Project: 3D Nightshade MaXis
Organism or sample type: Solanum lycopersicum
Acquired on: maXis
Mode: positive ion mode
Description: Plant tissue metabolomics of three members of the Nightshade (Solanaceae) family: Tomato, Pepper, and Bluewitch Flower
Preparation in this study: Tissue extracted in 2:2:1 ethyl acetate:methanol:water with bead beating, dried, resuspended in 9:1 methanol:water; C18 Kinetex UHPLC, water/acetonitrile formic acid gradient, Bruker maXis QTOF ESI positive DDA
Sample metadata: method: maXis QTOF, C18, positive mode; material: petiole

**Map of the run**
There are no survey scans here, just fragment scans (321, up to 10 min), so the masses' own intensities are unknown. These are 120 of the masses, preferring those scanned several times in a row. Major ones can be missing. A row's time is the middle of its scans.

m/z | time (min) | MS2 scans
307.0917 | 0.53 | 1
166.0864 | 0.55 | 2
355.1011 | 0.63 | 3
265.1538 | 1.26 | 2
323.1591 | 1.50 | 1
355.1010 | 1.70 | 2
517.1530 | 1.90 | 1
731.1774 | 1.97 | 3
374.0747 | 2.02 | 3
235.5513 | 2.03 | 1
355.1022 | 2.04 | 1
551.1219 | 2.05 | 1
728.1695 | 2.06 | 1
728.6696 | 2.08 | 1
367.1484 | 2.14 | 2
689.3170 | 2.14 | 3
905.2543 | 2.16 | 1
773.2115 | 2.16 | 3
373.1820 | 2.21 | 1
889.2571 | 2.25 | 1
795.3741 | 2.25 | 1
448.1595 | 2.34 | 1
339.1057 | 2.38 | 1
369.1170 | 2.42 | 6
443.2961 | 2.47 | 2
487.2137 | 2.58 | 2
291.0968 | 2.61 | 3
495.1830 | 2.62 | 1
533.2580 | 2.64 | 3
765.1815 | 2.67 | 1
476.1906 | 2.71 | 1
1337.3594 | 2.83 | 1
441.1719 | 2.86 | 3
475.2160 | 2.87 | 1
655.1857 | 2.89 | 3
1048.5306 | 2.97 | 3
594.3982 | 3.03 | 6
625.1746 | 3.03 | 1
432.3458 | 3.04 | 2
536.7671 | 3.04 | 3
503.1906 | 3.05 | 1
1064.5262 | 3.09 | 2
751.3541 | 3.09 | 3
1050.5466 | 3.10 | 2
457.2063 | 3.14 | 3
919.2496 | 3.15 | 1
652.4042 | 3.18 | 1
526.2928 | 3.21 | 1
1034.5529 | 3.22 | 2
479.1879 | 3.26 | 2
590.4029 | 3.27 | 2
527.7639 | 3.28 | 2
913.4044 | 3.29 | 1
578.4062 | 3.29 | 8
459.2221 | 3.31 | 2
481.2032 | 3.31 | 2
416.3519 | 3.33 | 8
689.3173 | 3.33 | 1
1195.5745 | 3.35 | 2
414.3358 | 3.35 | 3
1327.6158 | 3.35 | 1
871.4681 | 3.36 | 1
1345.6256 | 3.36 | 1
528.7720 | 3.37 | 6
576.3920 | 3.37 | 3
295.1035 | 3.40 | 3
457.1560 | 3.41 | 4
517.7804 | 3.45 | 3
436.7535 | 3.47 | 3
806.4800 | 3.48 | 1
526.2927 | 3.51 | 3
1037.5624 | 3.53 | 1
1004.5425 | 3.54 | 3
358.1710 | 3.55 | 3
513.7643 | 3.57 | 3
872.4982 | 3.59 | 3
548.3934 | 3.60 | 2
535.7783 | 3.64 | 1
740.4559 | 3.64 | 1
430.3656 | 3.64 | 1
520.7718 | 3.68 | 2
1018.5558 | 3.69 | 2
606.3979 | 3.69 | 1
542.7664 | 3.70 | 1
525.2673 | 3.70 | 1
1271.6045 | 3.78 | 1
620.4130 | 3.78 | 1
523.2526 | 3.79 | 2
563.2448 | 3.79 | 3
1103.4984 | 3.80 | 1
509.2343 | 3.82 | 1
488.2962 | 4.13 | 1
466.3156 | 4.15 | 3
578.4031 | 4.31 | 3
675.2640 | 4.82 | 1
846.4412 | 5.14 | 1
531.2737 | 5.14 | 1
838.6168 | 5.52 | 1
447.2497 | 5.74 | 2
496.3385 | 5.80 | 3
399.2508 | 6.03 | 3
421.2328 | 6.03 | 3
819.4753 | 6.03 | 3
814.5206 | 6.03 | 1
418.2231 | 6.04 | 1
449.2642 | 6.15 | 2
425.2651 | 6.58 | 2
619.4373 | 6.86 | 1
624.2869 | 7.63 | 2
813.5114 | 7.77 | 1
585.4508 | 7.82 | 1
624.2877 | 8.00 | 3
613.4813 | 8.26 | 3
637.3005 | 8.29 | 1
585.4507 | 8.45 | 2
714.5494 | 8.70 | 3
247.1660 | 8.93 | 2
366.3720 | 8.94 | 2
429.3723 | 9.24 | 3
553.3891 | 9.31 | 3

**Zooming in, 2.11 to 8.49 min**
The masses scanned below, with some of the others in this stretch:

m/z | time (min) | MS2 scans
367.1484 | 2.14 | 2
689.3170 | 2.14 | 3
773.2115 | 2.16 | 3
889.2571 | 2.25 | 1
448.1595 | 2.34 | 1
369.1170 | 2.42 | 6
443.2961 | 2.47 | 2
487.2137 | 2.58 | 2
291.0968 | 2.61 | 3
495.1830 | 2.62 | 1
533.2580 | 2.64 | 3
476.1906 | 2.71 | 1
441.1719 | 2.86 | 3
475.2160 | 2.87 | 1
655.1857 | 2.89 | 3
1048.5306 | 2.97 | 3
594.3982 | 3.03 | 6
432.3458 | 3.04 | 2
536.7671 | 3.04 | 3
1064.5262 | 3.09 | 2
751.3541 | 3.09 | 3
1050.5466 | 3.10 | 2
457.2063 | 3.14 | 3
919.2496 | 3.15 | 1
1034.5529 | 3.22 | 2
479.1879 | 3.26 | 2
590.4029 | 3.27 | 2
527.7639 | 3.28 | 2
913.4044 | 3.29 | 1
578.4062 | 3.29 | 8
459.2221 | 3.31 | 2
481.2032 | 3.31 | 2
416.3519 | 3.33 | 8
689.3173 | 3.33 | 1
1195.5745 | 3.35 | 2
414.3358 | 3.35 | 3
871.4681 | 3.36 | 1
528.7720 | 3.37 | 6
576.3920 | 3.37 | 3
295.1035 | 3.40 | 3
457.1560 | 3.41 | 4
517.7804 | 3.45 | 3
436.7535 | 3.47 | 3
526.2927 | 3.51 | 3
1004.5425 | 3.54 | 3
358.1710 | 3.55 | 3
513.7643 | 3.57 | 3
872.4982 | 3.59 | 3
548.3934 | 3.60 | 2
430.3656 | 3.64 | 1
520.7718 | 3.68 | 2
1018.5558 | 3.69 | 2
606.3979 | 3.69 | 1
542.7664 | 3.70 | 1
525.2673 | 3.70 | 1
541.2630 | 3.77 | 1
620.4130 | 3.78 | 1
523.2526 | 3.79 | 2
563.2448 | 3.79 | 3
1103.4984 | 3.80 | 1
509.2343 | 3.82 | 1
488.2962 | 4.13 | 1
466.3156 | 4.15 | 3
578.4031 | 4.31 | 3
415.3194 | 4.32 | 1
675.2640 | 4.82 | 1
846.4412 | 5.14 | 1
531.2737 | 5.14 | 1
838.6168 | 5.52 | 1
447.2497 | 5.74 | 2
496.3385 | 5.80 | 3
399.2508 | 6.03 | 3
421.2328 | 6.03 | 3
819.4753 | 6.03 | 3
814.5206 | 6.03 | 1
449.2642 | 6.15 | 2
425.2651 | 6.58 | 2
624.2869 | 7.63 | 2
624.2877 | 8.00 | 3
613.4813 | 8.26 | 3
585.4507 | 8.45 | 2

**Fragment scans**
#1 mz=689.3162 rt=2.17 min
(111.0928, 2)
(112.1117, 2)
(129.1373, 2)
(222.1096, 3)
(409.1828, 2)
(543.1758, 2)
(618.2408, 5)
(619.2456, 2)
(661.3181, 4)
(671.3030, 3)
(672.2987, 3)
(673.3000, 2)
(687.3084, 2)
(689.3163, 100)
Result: Low-mass fragments fit 112.1117 C7H14N+, 111.0928 C6H11N2+.

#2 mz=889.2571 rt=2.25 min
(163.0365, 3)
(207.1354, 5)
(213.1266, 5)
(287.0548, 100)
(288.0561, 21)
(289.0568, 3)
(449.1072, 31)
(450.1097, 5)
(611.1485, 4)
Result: Tentatively CC1OC(OCC2OC(Oc3c(-c4ccc(O)cc4)oc4cc(OC5OC(CO)C(O)C(O)C5O)cc(O)c4c3=O)C(OC3OCC(O)C(O)C3O)C(O)C2O)C(O)C(O)C1O or a related isomer (C38H48O24, [M+H]+). (p = 0.52). Class: Flavonoids.
Peak assignments:
213.1266: C15H17O+
287.0548: C15H11O6+
449.1072: C21H21O11+

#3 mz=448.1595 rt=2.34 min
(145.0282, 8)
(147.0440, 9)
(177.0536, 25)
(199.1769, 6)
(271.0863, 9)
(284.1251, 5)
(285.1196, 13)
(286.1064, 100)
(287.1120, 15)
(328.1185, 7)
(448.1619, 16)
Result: Ion formula probably C22H26NO9+. This ion alone may not settle the call. (p = 0.73).
Peak assignments:
145.0282: C9H5O2+
147.0440: C9H7O2+
286.1064: C16H16NO4+ (C6H10O5 lost)
328.1185: C18H18NO5+ (C4H8O4 lost)
448.1619: C22H26NO9+ (precursor)

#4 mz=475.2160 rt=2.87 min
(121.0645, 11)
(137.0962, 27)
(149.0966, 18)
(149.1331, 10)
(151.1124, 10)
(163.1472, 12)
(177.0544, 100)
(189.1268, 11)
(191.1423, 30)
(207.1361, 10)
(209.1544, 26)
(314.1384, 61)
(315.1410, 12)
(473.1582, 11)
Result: Reads as metal adduct ion. (p = 0.52)

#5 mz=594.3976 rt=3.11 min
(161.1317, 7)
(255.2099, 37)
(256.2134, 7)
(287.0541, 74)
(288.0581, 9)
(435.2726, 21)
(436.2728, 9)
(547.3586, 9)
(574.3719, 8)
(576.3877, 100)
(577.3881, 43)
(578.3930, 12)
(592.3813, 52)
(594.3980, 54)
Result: Ion formula probably C33H56NO8+. (p = 0.85). Class: Steroids and steroid derivatives.
Peak assignments:
161.1317: C12H17+
255.2099: C19H27+
287.0541: C15H11O6+
435.2726: C25H39O6+ (C8H17NO2 lost)
436.2728: C24H38NO6+ (C9H18O2 lost)
576.3877: C33H54NO7+ (H2O lost)
594.3980: C33H56NO8+ (precursor)

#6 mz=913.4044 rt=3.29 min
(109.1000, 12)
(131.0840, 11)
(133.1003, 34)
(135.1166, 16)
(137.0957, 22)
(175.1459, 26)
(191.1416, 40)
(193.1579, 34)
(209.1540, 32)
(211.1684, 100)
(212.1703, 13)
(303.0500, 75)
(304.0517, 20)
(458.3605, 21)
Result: The ion is C44H65O20+. This scan alone may not settle the call. (p = 0.91).
Peak assignments:
133.1003: C10H13+
135.1166: C10H15+
137.0957: C9H13O+
193.1579: C13H21O+
209.1540: C13H21O2+
211.1684: C13H23O2+
303.0500: C15H11O7+
Possible structures for C22H32O10 [2M+H]+ (probability):
CC1=CC(=O)CC(C)(C)C1C=CC(C)OC1OC(COC(=O)CC(=O)O)C(O)C(O)C1O (in silico): 0.16
something else: 0.84

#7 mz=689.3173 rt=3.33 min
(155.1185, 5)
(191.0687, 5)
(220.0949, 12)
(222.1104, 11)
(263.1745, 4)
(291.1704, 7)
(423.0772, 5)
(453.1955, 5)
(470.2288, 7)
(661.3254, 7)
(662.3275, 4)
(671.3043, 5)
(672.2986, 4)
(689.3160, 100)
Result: Ion formula probably C37H45N4O9+. (p = 0.53).
Peak assignments:
155.1185: C8H15N2O+
191.0687: C9H9N3O2+•
263.1745: C15H23N2O2+
291.1704: C16H23N2O3+
470.2288: C25H32N3O6+
661.3254: C36H45N4O8+ (CO lost)
671.3043: C37H43N4O8+ (H2O lost)
689.3160: C37H45N4O9+ (precursor)

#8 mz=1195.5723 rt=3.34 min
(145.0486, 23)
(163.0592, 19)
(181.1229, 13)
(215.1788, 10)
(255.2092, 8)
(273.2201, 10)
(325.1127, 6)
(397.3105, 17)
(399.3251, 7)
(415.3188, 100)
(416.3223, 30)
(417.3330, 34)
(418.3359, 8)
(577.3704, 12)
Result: Tentatively CC(CCC1(O)OC2CC3C4CC=C5CC(OC6OC(CO)C(OC7OC(CO)C(O)C(OC8OCC(O)C(O)C8O)C7OC7OC(CO)C(O)C(O)C7O)C(O)C6O)CCC5(C)C4CCC3(C)C2C1C)COC1OC(CO)C(O)C(O)C1O or a related isomer (C56H92O28, [M+H-H2O]+). (p = 0.52). Class: Steroids and steroid derivatives.
Peak assignments:
145.0486: C6H9O4+
163.0592: C6H11O5+
181.1229: C11H17O2+
215.1788: C16H23+
273.2201: C19H29O+
325.1127: C12H21O10+
397.3105: C27H41O2+
399.3251: C27H43O2+
415.3188: C27H43O3+

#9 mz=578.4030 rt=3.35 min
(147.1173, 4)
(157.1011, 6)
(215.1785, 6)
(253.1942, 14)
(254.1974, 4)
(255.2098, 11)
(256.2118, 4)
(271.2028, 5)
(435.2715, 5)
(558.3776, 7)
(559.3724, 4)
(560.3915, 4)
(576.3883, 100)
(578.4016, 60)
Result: Ion formula probably C33H56NO7+.

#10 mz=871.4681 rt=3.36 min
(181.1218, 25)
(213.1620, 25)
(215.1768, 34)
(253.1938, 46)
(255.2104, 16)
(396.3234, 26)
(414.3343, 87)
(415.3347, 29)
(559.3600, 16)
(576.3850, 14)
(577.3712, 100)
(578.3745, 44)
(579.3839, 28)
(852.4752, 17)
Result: Ion C44H71O17+, likely [M+H]+ of C44H70O17; structure open. (p = 0.71).
Peak assignments:
181.1218: C11H17O2+
253.1938: C19H25+
255.2104: C19H27+
559.3600: C33H51O7+
577.3712: C33H53O8+
Possible structures for C44H70O17 [M+H]+ (probability):
CC1=C(CCC(C)COC2OC(CO)C(O)C(O)C2O)OC2CC3C4CC=C5CC(OC6OC(CO)C(OC7OCC(O)C(O)C7O)C(O)C6O)CCC5(C)C4CCC3(C)C12: 0.06
Capsicoside C3, CC1CCC2(OC1)OC1CC3C4CC=C5CC(OC6OC(CO)C(OC7OC(CO)C(O)C(OC8OCC(O)C(O)C8O)C7O)C(O)C6O)CCC5(C)C4CCC3(C)C1C2C: 0.05
CC1CCC2(OC1)OC1CC3C4CC=C5CC(OC6OC(CO)C(OC7OC(COC8OCC(O)C(O)C8O)C(O)C(O)C7O)C(O)C6O)CCC5(C)C4CCC3(C)C1C2C (in silico): 0.04
something else: 0.85

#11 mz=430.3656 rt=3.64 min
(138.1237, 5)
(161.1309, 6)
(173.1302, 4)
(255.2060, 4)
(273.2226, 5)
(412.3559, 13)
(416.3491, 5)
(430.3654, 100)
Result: The ion is C28H48NO2+. This scan alone may not settle the call.

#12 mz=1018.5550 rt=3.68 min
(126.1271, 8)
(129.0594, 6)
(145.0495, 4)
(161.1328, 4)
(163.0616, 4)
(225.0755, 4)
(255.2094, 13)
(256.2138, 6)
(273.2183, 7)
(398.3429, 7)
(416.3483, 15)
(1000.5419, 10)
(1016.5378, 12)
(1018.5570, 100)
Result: Ion C50H84NO20+, likely [M+H]+ of C50H83NO20; structure open. (p = 0.71). Class: Steroids and steroid derivatives.
Peak assignments:
126.1271: C8H16N+
145.0495: C6H9O4+
161.1328: C12H17+
225.0755: C11H13O5+
255.2094: C19H27+
398.3429: C27H44NO+
1000.5419: C50H82NO19+ (H2O lost)
1018.5570: C50H84NO20+ (precursor)
Possible structures for C50H83NO20 [M+H]+ (probability):
Demissine, CC1CCC2C(C)C3C(CC4C5CCC6CC(OC7OC(CO)C(OC8OC(CO)C(O)C(OC9OCC(O)C(O)C9O)C8OC8OC(CO)C(O)C(O)C8O)C(O)C7O)CCC6(C)C5CCC43C)N2C1: 0.10
CC1CCC2(NC1)OC1CC3C4CCC5CC(OC6OC(CO)C(OC7OC(CO)C(O)C(OC8OCC(O)C(O)C8O)C7OC7CC(O)C(O)C(CO)O7)C(O)C6O)CCC5(C)C4CCC3(C)C1C2C: 0.06
CC1CCC2(NC1)OC1CC3C4CCC5CC(OC6OC(CO)C(OC7OC(CO)C(O)C(OC8OCC(O)C(O)C8O)C7OC7OC(C)C(O)C(O)C7O)C(O)C6O)CCC5(C)C4CCC3(C)C1C2C (in silico): 0.04
something else: 0.80

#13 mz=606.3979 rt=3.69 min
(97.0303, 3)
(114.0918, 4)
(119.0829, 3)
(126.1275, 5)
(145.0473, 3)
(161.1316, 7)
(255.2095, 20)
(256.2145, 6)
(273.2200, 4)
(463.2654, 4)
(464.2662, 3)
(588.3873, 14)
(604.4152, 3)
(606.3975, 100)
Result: Ion C34H56NO8+, likely [M+H]+ of C34H55NO8; structure open. (p = 0.75). Class: Steroids and steroid derivatives.
Peak assignments:
114.0918: C6H12NO+
126.1275: C8H16N+
161.1316: C12H17+
255.2095: C19H27+
273.2200: C19H29O+
464.2662: C25H38NO7+ (C9H18O lost)
588.3873: C34H54NO7+ (H2O lost)
606.3975: C34H56NO8+ (precursor)
Possible structures for C34H55NO8 [M+H]+ (probability):
COC(=O)C1OC(OC2CCC3(C)C(CCC4C3CCC3(C)C4CC4OC5(CCC(C)CN5)C(C)C43)C2)C(O)C(O)C1O (in silico): 0.13
something else: 0.87

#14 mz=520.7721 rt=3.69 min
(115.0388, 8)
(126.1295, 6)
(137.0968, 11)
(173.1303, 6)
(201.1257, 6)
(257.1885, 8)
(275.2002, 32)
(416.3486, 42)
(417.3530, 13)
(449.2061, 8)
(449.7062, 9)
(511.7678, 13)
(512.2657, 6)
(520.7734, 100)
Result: Low-mass fragments fit 137.0968 C9H13O+, 115.0388 C5H7O3+.

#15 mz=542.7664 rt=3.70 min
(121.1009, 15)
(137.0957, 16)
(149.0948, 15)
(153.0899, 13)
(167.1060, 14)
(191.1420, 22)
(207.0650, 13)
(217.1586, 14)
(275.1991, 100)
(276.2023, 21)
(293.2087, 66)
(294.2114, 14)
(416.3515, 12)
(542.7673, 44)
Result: Low-mass fragments fit 121.1009 C9H13+.

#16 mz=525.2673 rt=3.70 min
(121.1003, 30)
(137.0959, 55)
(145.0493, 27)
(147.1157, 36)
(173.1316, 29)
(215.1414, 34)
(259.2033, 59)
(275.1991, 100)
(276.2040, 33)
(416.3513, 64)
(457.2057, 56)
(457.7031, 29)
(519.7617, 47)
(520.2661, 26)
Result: Neutral losses: C5H8 to 457.2057.

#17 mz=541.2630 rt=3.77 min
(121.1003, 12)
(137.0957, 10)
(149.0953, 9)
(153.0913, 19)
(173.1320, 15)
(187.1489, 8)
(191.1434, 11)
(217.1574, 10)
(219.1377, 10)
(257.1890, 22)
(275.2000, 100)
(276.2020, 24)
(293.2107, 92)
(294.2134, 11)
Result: Ion C27H41O11+, likely [M+H]+ of C27H40O11; structure open. (p = 0.78).
Peak assignments:
121.1003: C9H13+
137.0957: C9H13O+
149.0953: C10H13O+
153.0913: C9H13O2+
173.1320: C13H17+
187.1489: C14H19+
191.1434: C13H19O+
219.1377: C14H19O2+
257.1890: C18H25O+
275.2000: C18H27O2+
293.2107: C18H29O3+

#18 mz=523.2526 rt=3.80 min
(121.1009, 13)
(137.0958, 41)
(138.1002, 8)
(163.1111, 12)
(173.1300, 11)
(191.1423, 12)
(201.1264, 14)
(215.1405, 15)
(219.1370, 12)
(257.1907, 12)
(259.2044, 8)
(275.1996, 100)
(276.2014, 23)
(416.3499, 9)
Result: Elutes with scan 17, and together they fit one molecule, C27H40O11, as [M+H]+ there and [M+H-H2O]+ here. That would make the ion C27H39O10+.
Peak assignments:
121.1009: C9H13+
137.0958: C9H13O+
163.1111: C11H15O+
191.1423: C13H19O+
201.1264: C14H17O+
219.1370: C14H19O2+
257.1907: C18H25O+
259.2044: C18H27O+
275.1996: C18H27O2+
Possible structures for C27H38O10 [M+H]+ (probability):
CC(C=CC1=C(C)C(=O)CCC1(C)C)=CC=CC(C)OC1OC(COC(=O)CC(=O)O)C(O)C(O)C1O (in silico): 0.12
something else: 0.88

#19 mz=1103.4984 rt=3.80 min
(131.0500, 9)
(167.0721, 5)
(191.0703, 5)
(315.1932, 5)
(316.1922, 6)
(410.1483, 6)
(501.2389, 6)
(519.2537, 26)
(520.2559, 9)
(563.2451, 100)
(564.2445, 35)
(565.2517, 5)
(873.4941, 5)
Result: Elutes with scan 17, and the two masses fit one molecule, C27H40O11, as [M+H]+ there and [2M+Na]+ here. The ion is then C54H80NaO22+.

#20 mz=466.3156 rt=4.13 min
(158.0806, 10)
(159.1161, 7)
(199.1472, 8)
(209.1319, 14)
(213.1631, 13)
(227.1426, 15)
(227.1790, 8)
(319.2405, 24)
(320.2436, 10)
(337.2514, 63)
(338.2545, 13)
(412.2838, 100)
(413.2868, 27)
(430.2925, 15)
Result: glycocholic acid, C26H43NO6, [M+H]+, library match (level 2). SMILES CC(CCC(=O)NCC(=O)O)C1CCC2C3C(O)CC4CC(O)CCC4(C)C3CC(O)C12C The spectrum does not separate it from glycohyocholic acid (CC(CCC(=O)NCC(=O)O)C1CCC2C3C(O)C(O)C4CC(O)CCC4(C)C3CCC12C). (Lipids and lipid-like molecules > Steroids and steroid derivatives).
Peak assignments:
158.0806: C7H12NO3+
159.1161: C12H15+
199.1472: C15H19+
209.1319: C16H17+
213.1631: C16H21+
227.1426: C16H19O+
227.1790: C17H23+
319.2405: C24H31+
337.2514: C24H33O+
412.2838: C26H38NO3+ (3 H2O lost)

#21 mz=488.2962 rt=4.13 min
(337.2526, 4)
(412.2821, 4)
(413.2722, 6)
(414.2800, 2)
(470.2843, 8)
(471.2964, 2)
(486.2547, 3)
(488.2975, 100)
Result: Appears at about the same time as scan 20, and the two masses fit one molecule, C26H43NO6, as [M+H]+ there and [M+Na]+ here. [M+Na]+ of C26H43NO6; best candidate, uncertain: glycocholic acid, CC(CCC(=O)NCC(=O)O)C1CCC2C3C(O)CC4CC(O)CCC4(C)C3CC(O)C12C. (p = 0.57). Class: Steroids and steroid derivatives.
Peak assignments:
412.2821: C24H39NNaO3+ (C2H4O3 lost)
413.2722: C26H37O4+
414.2800: C26H38O4+•
471.2964: C26H42NNaO5+•
488.2975: C26H43NNaO6+ (precursor)
Possible structures for C26H43NO6 [M+Na]+ (probability):
glycocholic acid, CC(CCC(=O)NCC(=O)O)C1CCC2C3C(O)CC4CC(O)CCC4(C)C3CC(O)C12C: 0.57
CC(CCC(=O)NCC(=O)O)C1CCC2C3CC(O)C4CC(O)CCC4(C)C3CC(O)C12C: 0.04
something else: 0.39

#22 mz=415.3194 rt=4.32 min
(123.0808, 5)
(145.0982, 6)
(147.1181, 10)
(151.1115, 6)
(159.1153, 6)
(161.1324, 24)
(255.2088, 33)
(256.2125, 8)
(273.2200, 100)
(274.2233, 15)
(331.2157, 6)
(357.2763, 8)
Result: Ion C27H43O3+, likely [M+H]+ of C27H42O3; structure open. (p = 0.77).
Peak assignments:
123.0808: C8H11O+
147.1181: C11H15+
151.1115: C10H15O+
161.1324: C12H17+
273.2200: C19H29O+ (C8H14O2 lost)
Possible structures for C27H42O3 [M+H]+ (probability):
CC1COC23OC4CC5C6CCC7CC(O)CCC7(C)C6CCC5(C)C4C2(C)C3C1: 0.08
CC1C=CC2(OC1)OC1CC3C4CCC5CC(O)CCC5(C)C4CCC3(C)C1C2C (in silico): 0.07
something else: 0.85

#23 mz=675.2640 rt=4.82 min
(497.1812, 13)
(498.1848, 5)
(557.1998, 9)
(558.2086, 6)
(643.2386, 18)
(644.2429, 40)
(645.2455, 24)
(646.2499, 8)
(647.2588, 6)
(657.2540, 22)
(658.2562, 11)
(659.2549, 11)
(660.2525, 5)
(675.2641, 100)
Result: Neutral losses: H2O to 657.2540, CH4O to 643.2386.

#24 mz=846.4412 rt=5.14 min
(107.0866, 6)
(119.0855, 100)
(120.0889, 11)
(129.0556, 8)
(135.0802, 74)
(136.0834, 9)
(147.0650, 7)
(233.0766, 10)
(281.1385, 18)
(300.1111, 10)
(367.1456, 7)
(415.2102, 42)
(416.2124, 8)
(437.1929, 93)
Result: Ion formula probably C48H64NO12+. This ion alone may not settle the call. (p = 0.71).
Peak assignments:
107.0866: C8H11+
119.0855: C9H11+
129.0556: C6H9O3+
135.0802: C9H11O+
147.0650: C6H11O4+
281.1385: C15H21O5+
415.2102: C24H31O6+
437.1929: C33H25O+

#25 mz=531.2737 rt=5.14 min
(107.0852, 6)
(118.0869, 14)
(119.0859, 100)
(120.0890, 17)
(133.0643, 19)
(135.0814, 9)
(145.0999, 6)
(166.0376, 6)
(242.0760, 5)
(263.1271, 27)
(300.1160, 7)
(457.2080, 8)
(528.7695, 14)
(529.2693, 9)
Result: Low-mass fragments fit 135.0814 C9H11O+, 119.0859 C9H11+, 118.0869 C5H12NO2+, 107.0852 C8H11+.

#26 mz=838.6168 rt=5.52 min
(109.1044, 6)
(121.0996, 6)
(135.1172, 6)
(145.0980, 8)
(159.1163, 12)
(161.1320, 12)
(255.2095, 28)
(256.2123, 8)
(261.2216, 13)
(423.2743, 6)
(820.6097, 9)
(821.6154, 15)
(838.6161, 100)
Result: Ion formula probably C51H84NO8+. (p = 0.53).
Peak assignments:
135.1172: C10H15+
159.1163: C12H15+
161.1320: C12H17+
255.2095: C19H27+
261.2216: C18H29O+
423.2743: C24H39O6+
820.6097: C51H82NO7+ (H2O lost)
821.6154: C51H83NO7+•
838.6161: C51H84NO8+ (precursor)
Possible structures for C51H83NO8 [M+H]+ (probability):
CCC=CCC=CCC=CCCCCCCCC(=O)OCC1OC(OC2CCC3(C)C(CCC4C3CCC3(C)C4CC4OC5(CCC(C)CN5)C(C)C43)C2)C(O)C(O)C1O (in silico): 0.12
something else: 0.88

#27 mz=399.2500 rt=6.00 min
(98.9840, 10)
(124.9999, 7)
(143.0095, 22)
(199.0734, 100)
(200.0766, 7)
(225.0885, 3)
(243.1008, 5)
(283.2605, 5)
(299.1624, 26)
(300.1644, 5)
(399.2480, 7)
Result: [M+H]+ of Tri(butoxyethyl)phosphate (C18H39O7P); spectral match. CCCCOCCOP(=O)(OCCOCCCC)OCCOCCCC. Class: Organic acids and derivatives > Organic phosphoric acids and derivatives.
Peak assignments:
124.9999: C2H6O4P+
143.0095: C2H8O5P+
199.0734: C6H16O5P+
225.0885: C8H18O5P+ (C10H22O2 lost)
243.1008: C8H20O6P+ (C10H20O lost)
299.1624: C12H28O6P+ (*OP(=O)(OCCOCCCC)OCCOCCCC)
399.2480: C18H40O7P+ (precursor)

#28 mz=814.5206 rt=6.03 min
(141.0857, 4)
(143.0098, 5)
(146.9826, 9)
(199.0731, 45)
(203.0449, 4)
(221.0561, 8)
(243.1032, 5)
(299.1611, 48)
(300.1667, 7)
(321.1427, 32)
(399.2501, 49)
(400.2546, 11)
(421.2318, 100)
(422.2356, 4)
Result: Elutes with scan 27, and the two masses fit one molecule, C18H39O7P, as [M+H]+ there and [2M+NH4]+ here. Likely Tri(butoxyethyl)phosphate, CCCCOCCOP(=O)(OCCOCCCC)OCCOCCCC (C18H39O7P, [2M+NH4]+). (p = 0.85). Class: Organic phosphoric acids and derivatives. This ion alone may not settle the call.
Peak assignments:
143.0098: C2H8O5P+
199.0731: C6H16O5P+
221.0561: C8H14O5P+
243.1032: C15H15O3+
299.1611: C12H28O6P+ (*OP(=O)(OCCOCCCC)OCCOCCCC)
399.2501: C18H40O7P+

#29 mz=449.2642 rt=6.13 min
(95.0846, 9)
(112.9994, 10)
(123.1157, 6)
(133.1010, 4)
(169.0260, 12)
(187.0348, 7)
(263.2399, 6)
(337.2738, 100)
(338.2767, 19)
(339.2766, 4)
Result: Tentatively CCCCCC=CCC=CCCCCCCCC(=O)OCC(O)COP(=O)(O)OC or a related isomer (C22H41O7P, [M+H]+). (p = 0.60). Class: Glycerophospholipids.
Peak assignments:
95.0846: C7H11+
112.9994: CH6O4P+
133.1010: C10H13+
169.0260: C4H10O5P+
337.2738: C21H37O3+ (CH5O4P lost)

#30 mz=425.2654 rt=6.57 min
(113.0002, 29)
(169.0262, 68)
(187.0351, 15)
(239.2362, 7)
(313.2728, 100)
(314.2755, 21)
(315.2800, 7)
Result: Tentatively CCCCCCCCCCCCCCCC(=O)OCC(O)COP(=O)(O)OC or a related isomer (C20H41O7P, [M+H]+). (p = 0.61). Class: Glycerophospholipids.
Peak assignments:
113.0002: CH6O4P+
169.0262: C4H10O5P+
239.2362: C16H31O+ (C4H11O6P lost)
313.2728: C19H37O3+ (CH5O4P lost)

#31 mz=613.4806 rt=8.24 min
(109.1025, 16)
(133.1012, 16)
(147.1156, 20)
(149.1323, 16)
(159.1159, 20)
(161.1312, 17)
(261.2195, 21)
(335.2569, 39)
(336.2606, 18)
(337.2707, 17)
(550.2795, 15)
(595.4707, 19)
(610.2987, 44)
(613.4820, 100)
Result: The ion is C39H65O5+. This scan alone may not settle the call.

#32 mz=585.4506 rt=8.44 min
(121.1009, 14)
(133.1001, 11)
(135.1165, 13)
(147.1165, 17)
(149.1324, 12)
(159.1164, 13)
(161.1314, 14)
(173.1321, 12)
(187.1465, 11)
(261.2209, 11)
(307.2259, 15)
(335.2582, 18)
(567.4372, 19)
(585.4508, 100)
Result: The ion is C37H61O5+. (p = 1.00). Class: Glycerolipids.
Peak assignments:
121.1009: C9H13+
135.1165: C10H15+
147.1165: C11H15+
149.1324: C11H17+
159.1164: C12H15+
173.1321: C13H17+
261.2209: C18H29O+
307.2259: C19H31O3+
335.2582: C21H35O3+
585.4508: C37H61O5+ (precursor)

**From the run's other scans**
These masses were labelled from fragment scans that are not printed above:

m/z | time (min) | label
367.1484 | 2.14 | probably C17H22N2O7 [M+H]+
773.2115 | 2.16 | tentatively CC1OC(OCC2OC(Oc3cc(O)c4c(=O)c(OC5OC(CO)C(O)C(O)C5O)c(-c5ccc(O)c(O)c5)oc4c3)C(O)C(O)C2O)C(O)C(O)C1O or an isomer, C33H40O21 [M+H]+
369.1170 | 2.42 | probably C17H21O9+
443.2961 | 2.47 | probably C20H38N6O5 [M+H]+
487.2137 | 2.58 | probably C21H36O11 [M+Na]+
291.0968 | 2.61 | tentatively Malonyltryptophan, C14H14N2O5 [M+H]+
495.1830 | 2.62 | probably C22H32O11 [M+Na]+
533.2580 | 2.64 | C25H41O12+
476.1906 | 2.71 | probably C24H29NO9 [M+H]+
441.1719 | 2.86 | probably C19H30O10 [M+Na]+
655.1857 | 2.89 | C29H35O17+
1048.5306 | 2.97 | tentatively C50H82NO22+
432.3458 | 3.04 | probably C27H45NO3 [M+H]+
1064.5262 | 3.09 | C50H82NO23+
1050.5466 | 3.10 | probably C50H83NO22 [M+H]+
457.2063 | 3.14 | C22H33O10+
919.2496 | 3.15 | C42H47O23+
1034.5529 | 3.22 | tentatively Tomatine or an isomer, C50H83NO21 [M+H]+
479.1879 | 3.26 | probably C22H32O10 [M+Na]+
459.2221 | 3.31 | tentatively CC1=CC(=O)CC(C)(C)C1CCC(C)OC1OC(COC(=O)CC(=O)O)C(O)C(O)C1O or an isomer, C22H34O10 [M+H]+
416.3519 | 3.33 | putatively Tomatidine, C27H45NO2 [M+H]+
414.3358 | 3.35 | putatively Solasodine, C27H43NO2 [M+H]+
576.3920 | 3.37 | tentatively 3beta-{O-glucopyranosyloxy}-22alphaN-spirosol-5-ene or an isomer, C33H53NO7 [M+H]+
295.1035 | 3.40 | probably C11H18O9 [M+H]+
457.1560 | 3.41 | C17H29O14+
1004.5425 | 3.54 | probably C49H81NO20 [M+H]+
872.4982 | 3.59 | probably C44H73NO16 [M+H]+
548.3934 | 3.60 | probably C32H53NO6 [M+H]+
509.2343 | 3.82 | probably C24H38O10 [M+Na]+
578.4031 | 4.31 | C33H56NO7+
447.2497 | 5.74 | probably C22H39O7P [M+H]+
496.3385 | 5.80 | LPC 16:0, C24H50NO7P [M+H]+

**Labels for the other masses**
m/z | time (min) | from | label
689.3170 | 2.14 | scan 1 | unassigned
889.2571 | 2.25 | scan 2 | tentatively CC1OC(OCC2OC(Oc3c(-c4ccc(O)cc4)oc4cc(OC5OC(CO)C(O)C(O)C5O)cc(O)c4c3=O)C(OC3OCC(O)C(O)C3O)C(O)C2O)C(O)C(O)C1O or an isomer, C38H48O24 [M+H]+
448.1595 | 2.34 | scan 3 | tentatively C22H26NO9+
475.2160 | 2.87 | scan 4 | probably a metal adduct ion
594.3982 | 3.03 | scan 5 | tentatively C33H56NO8+
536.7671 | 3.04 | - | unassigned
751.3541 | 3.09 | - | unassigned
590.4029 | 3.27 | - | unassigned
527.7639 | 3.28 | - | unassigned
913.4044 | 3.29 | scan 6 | probably C44H65O20+
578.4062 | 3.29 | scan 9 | tentatively C33H56NO7+
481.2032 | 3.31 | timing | probably [M+Na]+ of the molecule that gives 459.2221 (C22H34O10)
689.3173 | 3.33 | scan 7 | tentatively C37H45N4O9+
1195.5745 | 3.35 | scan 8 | tentatively CC(CCC1(O)OC2CC3C4CC=C5CC(OC6OC(CO)C(OC7OC(CO)C(O)C(OC8OCC(O)C(O)C8O)C7OC7OC(CO)C(O)C(O)C7O)C(O)C6O)CCC5(C)C4CCC3(C)C2C1C)COC1OC(CO)C(O)C(O)C1O or an isomer, C56H92O28 [M+H-H2O]+
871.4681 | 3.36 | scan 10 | probably C44H70O17 [M+H]+
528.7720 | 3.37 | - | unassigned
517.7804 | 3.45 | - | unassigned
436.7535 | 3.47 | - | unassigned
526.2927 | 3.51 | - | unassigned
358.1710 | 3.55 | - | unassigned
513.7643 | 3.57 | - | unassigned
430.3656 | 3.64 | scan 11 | probably C28H48NO2+
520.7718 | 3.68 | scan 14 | unassigned
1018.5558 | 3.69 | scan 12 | probably C50H83NO20 [M+H]+
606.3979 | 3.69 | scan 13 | probably C34H55NO8 [M+H]+
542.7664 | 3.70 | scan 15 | unassigned
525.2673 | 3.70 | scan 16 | unassigned
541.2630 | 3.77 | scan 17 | probably C27H40O11 [M+H]+
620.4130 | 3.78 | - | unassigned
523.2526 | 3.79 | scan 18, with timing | probably [M+H-H2O]+ of the molecule that gives 541.2630 (C27H40O11)
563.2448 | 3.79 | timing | probably [M+Na]+ of the molecule that gives 541.2630 (C27H40O11)
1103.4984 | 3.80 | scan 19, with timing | probably [2M+Na]+ of the molecule that gives 541.2630 (C27H40O11)
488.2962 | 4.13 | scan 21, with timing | probably [M+Na]+ of the molecule that gives 466.3156 (putatively glycocholic acid or an isomer)
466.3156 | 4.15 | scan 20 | putatively glycocholic acid or an isomer, C26H43NO6 [M+H]+
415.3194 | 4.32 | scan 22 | probably C27H42O3 [M+H]+
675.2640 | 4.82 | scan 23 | unassigned
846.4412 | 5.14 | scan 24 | tentatively C48H64NO12+
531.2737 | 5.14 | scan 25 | unassigned
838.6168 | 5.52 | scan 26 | tentatively C51H84NO8+
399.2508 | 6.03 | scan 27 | putatively Tri(butoxyethyl)phosphate, C18H39O7P [M+H]+, usually a lab contaminant
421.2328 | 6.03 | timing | probably [M+Na]+ of the molecule that gives 399.2508 (putatively Tri(butoxyethyl)phosphate), usually a lab contaminant
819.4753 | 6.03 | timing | probably [2M+Na]+ of the molecule that gives 399.2508 (putatively Tri(butoxyethyl)phosphate), usually a lab contaminant
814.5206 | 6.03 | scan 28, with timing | probably [2M+NH4]+ of the molecule that gives 399.2508 (putatively Tri(butoxyethyl)phosphate), usually a lab contaminant
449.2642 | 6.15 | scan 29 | tentatively CCCCCC=CCC=CCCCCCCCC(=O)OCC(O)COP(=O)(O)OC or an isomer, C22H41O7P [M+H]+
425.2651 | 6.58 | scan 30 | tentatively CCCCCCCCCCCCCCCC(=O)OCC(O)COP(=O)(O)OC or an isomer, C20H41O7P [M+H]+
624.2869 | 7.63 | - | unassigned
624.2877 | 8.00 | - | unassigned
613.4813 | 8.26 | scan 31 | probably C39H65O5+
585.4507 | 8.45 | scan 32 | C37H61O5+

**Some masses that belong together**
- At 3.31 min, 2 masses probably come from one molecule, tentatively CC1=CC(=O)CC(C)(C)C1CCC(C)OC1OC(COC(=O)CC(=O)O)C(O)C(O)C1O or an isomer (C22H34O10): 459.2221 [M+H]+ and 481.2032 [M+Na]+.
- At 3.77 min, 4 masses probably come from one molecule, C27H40O11: 541.2630 [M+H]+, 563.2448 [M+Na]+, 523.2526 [M+H-H2O]+ and 1103.4984 [2M+Na]+.
- At 4.15 min, 2 masses probably come from one molecule, putatively glycocholic acid or an isomer (C26H43NO6): 466.3156 [M+H]+ and 488.2962 [M+Na]+.
- At 6.03 min, 4 masses probably come from one molecule, putatively Tri(butoxyethyl)phosphate (C18H39O7P), usually a lab contaminant: 399.2508 [M+H]+, 421.2328 [M+Na]+, 819.4753 [2M+Na]+ and 814.5206 [2M+NH4]+.